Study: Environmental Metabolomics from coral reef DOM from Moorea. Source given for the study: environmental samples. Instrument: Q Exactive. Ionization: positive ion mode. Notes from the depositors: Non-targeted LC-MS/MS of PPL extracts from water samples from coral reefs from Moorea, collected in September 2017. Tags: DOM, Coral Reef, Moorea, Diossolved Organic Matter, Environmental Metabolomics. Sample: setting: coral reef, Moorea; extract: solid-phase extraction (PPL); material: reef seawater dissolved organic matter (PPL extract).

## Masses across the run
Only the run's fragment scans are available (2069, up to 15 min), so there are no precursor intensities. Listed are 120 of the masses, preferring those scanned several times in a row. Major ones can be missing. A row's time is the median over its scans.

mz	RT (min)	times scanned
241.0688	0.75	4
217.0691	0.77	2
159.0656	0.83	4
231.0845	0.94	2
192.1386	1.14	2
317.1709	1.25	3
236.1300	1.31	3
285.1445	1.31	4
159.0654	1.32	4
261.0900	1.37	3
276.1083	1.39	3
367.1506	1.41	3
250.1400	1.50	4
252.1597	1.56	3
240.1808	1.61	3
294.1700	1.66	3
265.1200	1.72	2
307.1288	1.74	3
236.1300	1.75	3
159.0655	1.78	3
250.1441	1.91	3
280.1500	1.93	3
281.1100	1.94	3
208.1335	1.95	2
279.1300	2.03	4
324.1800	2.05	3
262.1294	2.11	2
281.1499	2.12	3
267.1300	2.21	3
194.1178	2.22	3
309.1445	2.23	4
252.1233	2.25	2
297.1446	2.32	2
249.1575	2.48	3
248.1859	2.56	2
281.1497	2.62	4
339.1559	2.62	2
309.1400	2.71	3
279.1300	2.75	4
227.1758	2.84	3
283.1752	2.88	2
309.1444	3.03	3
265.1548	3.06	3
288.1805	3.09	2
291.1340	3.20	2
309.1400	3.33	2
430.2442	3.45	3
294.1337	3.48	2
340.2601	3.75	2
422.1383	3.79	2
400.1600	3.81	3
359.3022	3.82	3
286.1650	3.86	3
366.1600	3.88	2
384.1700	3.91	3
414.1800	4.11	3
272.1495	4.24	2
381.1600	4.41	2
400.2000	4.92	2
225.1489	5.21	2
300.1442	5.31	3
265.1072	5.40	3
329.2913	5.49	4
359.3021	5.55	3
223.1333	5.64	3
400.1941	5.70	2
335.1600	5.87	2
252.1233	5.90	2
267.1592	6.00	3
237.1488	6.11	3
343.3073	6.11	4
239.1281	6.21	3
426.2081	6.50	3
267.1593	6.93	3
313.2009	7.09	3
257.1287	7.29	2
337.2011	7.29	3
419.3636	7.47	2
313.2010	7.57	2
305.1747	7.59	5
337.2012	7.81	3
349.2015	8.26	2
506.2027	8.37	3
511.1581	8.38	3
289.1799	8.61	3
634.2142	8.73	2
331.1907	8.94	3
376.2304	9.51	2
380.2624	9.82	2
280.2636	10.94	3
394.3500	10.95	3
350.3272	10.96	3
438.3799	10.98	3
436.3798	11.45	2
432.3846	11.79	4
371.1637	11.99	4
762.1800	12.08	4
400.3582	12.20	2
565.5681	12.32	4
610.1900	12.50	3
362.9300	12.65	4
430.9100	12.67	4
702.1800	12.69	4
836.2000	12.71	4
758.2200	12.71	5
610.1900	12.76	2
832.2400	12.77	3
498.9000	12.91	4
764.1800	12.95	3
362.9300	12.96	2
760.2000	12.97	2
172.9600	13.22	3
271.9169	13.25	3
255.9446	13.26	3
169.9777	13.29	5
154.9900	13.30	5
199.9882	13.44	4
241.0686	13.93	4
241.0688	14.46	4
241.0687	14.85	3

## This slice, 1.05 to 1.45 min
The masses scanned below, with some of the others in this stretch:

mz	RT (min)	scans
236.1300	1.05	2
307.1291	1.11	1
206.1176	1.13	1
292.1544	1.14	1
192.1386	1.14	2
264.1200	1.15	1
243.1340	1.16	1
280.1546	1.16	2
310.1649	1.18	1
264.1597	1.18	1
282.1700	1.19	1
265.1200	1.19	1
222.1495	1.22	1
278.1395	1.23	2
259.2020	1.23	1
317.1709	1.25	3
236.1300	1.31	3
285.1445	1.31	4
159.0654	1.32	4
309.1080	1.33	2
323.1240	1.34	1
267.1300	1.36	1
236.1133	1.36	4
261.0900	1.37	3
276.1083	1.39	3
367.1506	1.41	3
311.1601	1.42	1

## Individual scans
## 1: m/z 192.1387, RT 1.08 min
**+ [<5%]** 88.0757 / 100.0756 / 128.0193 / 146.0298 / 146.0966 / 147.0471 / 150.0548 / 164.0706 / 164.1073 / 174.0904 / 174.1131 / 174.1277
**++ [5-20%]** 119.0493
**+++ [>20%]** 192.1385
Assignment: [M+H]+ of C12H17NO, probably DEET, CCN(CC)C(=O)c1cccc(C)c1. Estimated probability 0.78. Class: Benzene and substituted derivatives.
Candidates for C12H17NO [M+H]+, with the chance of each: DEET, CCN(CC)C(=O)c1cccc(C)c1, p=78%; none of these, p=22%
Peaks: 192.1385: precursor; 174.1277: C12H16N+ (H2O lost); 164.1073: C10H14NO+ (C2H4 lost); 146.0966: C10H12N+ (C2H6O lost); 119.0493: C8H7O+ (C4H11N lost); 100.0756: C5H10NO+ (C7H8 lost); 88.0757: C4H10NO+

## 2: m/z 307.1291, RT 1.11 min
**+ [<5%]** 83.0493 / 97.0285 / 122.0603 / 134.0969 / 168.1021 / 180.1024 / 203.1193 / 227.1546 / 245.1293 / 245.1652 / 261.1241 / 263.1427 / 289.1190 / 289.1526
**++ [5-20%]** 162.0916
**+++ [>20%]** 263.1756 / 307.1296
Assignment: Best ion formula, uncertain: C15H19N2O5+.

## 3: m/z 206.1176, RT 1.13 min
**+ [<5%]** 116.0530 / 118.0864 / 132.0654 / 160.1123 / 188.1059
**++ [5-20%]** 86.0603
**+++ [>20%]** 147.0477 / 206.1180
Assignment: Ion formula C12H16NO2+; adduct and structure open.

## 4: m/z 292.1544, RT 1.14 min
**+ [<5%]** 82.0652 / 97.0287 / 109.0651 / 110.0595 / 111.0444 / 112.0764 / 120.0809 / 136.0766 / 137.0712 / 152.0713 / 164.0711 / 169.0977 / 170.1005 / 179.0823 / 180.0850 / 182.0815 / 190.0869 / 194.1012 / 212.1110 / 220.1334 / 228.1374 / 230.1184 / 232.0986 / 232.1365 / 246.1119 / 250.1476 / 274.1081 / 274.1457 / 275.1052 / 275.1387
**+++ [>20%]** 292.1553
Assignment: Best ion formula, uncertain: C16H22NO4+.

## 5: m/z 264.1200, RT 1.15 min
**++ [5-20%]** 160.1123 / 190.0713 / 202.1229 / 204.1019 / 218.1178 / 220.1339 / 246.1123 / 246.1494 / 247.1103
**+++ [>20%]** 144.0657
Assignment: Small ions: 144.0657 C6H10NO3+. Ranked ion formulas (unconfirmed): C9H18N3O6+, score 0.23. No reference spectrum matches.

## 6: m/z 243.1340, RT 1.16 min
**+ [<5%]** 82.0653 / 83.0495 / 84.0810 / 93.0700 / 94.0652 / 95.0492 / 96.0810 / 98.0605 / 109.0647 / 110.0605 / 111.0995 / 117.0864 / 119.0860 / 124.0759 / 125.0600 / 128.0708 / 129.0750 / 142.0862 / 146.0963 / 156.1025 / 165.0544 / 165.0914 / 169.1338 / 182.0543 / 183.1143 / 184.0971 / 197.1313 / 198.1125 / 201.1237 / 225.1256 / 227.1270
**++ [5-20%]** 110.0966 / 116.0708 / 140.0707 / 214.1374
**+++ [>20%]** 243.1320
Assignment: Precursor loses C2H2O to 201.1237. Small ions: 165.0914 C10H13O2+, 156.1025 C8H14NO2+, 142.0862 C7H12NO2+, 140.0707 C7H10NO2+, 128.0708 C6H10NO2+, 125.0600 C7H9O2+, 119.0860 C9H11+, 116.0708 C5H10NO2+, 110.0966 C7H12N+, 110.0605 C6H8NO+, 109.0647 C7H9O+, 98.0605 C5H8NO+, 96.0810 C6H10N+, 95.0492 C6H7O+, 94.0652 C6H8N+, 93.0700 C7H9+, 83.0495 C5H7O+, 82.0653 C5H8N+. No formula scored well. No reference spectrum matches.

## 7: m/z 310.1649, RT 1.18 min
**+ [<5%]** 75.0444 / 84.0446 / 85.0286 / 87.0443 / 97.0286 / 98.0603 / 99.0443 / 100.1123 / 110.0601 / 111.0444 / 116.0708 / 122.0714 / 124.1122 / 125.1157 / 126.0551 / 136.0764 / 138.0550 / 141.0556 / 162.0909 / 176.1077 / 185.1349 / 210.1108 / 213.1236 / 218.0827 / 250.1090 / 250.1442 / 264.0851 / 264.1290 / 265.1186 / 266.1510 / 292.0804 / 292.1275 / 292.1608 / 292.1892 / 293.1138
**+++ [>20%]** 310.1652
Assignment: Best ion formula, uncertain: C16H24NO5+. Another ion of the same compound would help confirm this.

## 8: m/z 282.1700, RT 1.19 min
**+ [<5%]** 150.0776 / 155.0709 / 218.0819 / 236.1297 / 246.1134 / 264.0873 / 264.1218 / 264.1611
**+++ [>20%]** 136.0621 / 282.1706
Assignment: Ion formula C15H24NO4+; adduct and structure open. A better scan would help confirm this.

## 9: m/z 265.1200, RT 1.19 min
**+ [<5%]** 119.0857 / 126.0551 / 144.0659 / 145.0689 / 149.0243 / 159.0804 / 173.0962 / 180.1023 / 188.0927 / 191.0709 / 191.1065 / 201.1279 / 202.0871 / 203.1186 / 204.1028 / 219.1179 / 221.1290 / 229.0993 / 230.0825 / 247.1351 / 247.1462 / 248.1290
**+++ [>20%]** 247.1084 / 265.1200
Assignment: Precursor loses H2O to 247.1084. Small ions: 144.0659 C6H10NO3+, 126.0551 C6H8NO2+. No formula scored well. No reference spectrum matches.

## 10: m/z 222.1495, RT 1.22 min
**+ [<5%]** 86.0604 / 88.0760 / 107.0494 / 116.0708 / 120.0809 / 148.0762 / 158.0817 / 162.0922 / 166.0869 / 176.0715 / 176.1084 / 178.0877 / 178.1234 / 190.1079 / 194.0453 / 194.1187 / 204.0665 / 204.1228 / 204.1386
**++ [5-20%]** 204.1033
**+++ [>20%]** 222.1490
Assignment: Best ion formula, uncertain: C13H20NO2+. A better scan would help confirm this.

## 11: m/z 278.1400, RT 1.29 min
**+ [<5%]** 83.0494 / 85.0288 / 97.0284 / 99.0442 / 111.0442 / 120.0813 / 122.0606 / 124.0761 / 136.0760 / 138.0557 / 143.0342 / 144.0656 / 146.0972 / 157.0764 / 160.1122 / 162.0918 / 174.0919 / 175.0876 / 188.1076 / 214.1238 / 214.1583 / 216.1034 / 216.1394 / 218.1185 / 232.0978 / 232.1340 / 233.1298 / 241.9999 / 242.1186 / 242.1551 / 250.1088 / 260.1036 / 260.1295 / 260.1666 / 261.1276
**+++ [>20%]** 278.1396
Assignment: Best ion formula, uncertain: C15H20NO4+. A better scan would help confirm this. Estimated probability 0.86.
Peaks: 278.1396: precursor; 260.1295: C15H18NO3+ (H2O lost); 242.1186: C15H16NO2+ (2 H2O lost); 232.1340: C14H18NO2+ (CH2O2 lost); 232.0978: C13H14NO3+ (C2H6O lost); 218.1185: C13H16NO2+ (C2H4O2 lost); 216.1394: C14H18NO+ (CH2O3 lost); 214.1238: C14H16NO+ (CH2O2 + H2O lost); 188.1076: C12H14NO+ (C3H6O3 lost); 174.0919: C11H12NO+; 162.0918: C10H12NO+; 160.1122: C11H14N+; 146.0972: C10H12N+; 144.0656: C6H10NO3+; 143.0342: C6H7O4+; 138.0557: C7H8NO2+; 136.0760: C8H10NO+; 124.0761: C7H10NO+; 122.0606: C7H8NO+; 120.0813: C8H10N+; 111.0442: C6H7O2+; 99.0442: C5H7O2+; 97.0284: C5H5O2+; 85.0288: C4H5O2+; 83.0494: C5H7O+

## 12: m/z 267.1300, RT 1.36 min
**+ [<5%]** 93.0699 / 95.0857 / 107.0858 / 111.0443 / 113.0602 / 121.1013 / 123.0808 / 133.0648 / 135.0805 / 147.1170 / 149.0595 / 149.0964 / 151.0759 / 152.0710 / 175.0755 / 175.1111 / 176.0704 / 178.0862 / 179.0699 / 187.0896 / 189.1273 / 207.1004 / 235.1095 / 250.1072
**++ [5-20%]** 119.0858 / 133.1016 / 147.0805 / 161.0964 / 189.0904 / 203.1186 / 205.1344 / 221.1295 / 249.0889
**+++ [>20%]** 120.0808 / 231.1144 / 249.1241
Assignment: No formula scored well. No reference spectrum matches.

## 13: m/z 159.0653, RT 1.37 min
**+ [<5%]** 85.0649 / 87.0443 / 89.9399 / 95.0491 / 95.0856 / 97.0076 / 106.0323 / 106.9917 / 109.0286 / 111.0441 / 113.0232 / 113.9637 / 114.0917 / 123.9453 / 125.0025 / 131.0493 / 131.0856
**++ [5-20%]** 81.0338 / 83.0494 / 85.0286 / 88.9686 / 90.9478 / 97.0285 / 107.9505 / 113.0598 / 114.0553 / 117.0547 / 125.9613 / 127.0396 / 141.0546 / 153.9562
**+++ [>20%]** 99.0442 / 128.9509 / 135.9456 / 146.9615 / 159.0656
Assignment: Ion formula C7H11O4+; adduct and structure open. Possibly formed in the source.

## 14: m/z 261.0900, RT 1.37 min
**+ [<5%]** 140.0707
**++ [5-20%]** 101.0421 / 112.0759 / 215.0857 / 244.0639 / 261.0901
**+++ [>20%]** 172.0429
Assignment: Likely formula C10H16N2O4S ([M+H]+, ion C10H17N2O4S+). Estimated probability 0.93. Class: Carboxylic acids and derivatives.
Peaks: 261.0901: precursor; 244.0639: C10H14NO4S+ (NH3 lost); 215.0857: C9H15N2O2S+ (CH2O2 lost); 172.0429: C7H10NO2S+ (C3H7NO2 lost); 140.0707: C7H10NO2+; 112.0759: C6H10NO+; 101.0421: C5H9S+

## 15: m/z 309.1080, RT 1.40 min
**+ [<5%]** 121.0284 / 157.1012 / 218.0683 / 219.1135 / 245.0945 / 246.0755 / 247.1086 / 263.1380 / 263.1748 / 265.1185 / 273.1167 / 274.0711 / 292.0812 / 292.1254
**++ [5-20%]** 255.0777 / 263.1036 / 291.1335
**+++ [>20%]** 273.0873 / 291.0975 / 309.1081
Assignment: Likely formula C14H16N2O6 ([M+H]+, ion C14H17N2O6+). Estimated probability 0.86.
Peaks: 309.1081: precursor; 292.0812: C14H14NO6+ (NH3 lost); 291.0975: C14H15N2O5+ (H2O lost); 273.0873: C14H13N2O4+ (2 H2O lost); 263.1036: C13H15N2O4+ (CH2O2 lost); 255.0777: C14H11N2O3+ (3 H2O lost); 246.0755: C13H12NO4+ (CH5NO2 lost); 219.1135: C12H15N2O2+ (C2H2O4 lost); 121.0284: C7H5O2+

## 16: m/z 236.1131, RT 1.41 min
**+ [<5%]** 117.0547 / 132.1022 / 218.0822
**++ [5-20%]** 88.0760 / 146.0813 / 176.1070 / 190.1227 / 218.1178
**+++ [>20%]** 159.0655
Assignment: [M+NH4]+ of C9H14O6, probably triacetin, CC(=O)OCC(COC(C)=O)OC(C)=O. Estimated probability 0.80.
Candidates for C9H14O6 [M+NH4]+, with the chance of each: triacetin, CC(=O)OCC(COC(C)=O)OC(C)=O, p=80%; 1,1-diacetyloxypropan-2-yl acetate, CC(=O)OC(C)C(OC(C)=O)OC(C)=O, p=4%; none of these, p=16%
Peaks: 159.0655: C7H11O4+ (C2H7NO2 lost); 117.0547: C5H9O3+

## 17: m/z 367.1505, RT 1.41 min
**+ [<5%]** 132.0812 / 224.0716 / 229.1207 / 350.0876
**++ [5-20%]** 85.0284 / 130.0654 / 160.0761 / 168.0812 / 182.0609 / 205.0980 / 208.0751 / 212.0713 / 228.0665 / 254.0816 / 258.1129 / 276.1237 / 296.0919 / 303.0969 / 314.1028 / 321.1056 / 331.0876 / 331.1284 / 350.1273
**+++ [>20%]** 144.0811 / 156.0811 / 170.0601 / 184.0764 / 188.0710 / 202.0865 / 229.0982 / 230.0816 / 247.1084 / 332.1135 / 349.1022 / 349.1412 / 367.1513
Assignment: Precursor loses H2O + NH3 to 332.1135, 2 H2O to 331.1284. Ranked ion formulas (unconfirmed): C17H23N2O7+, score 0.92. If right, neutral C17H22N2O7, [M+H]+. Under C17H23N2O7+: assigned ions: 332.1135 C17H18NO6+, 331.1284 C17H19N2O5+, 314.1028 C17H16NO5+, 296.0919 C17H14NO4+, 276.1237 C15H18NO4+, 258.1129 C15H16NO3+, 254.0816 C15H12NO3+, 247.1084 C13H15N2O3+, 230.0816 C13H12NO3+, 229.0982 C13H13N2O2+, 224.0716 C14H10NO2+, 208.0751 C14H10NO+, 205.0980 C11H13N2O2+, 202.0865 C12H12NO2+, 188.0710 C11H10NO2+, 184.0764 C12H10NO+, 182.0609 C12H8NO+, 170.0601 C11H8NO+, 168.0812 C12H10N+, 160.0761 C10H10NO+, 156.0811 C11H10N+, 144.0811 C10H10N+, 132.0812 C9H10N+, 130.0654 C9H8N+, 85.0284 C4H5O2+. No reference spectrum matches.

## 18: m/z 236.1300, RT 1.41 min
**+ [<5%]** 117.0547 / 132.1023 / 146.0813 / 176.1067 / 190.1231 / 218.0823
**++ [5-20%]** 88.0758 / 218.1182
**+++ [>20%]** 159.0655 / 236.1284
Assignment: Likely formula C13H17NO3 ([M+H]+, ion C13H18NO3+).

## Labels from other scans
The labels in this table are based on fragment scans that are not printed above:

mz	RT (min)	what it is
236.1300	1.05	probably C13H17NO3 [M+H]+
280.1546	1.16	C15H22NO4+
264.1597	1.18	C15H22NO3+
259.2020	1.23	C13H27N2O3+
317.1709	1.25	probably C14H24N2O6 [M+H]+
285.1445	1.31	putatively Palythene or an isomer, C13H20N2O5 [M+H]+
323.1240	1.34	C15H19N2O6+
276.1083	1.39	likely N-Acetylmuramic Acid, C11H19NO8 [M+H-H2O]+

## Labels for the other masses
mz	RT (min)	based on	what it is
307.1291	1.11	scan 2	tentatively C15H19N2O5+
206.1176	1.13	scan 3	probably C12H16NO2+
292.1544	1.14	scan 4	tentatively C16H22NO4+
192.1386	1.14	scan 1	likely DEET, C12H17NO [M+H]+
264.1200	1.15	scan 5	no label
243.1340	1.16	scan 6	no label
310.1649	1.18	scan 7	tentatively C16H24NO5+
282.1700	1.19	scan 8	probably C15H24NO4+
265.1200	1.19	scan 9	no label
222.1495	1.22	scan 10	tentatively C13H20NO2+
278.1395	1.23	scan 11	tentatively C15H20NO4+
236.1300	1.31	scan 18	probably C13H17NO3 [M+H]+
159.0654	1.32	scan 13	probably C7H11O4+
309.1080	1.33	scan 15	probably C14H16N2O6 [M+H]+
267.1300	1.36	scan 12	no label
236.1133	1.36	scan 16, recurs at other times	likely triacetin, C9H14O6 [M+NH4]+ (perhaps background, or a peak's tail)
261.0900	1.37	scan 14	probably C10H16N2O4S [M+H]+
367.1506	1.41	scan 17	no label
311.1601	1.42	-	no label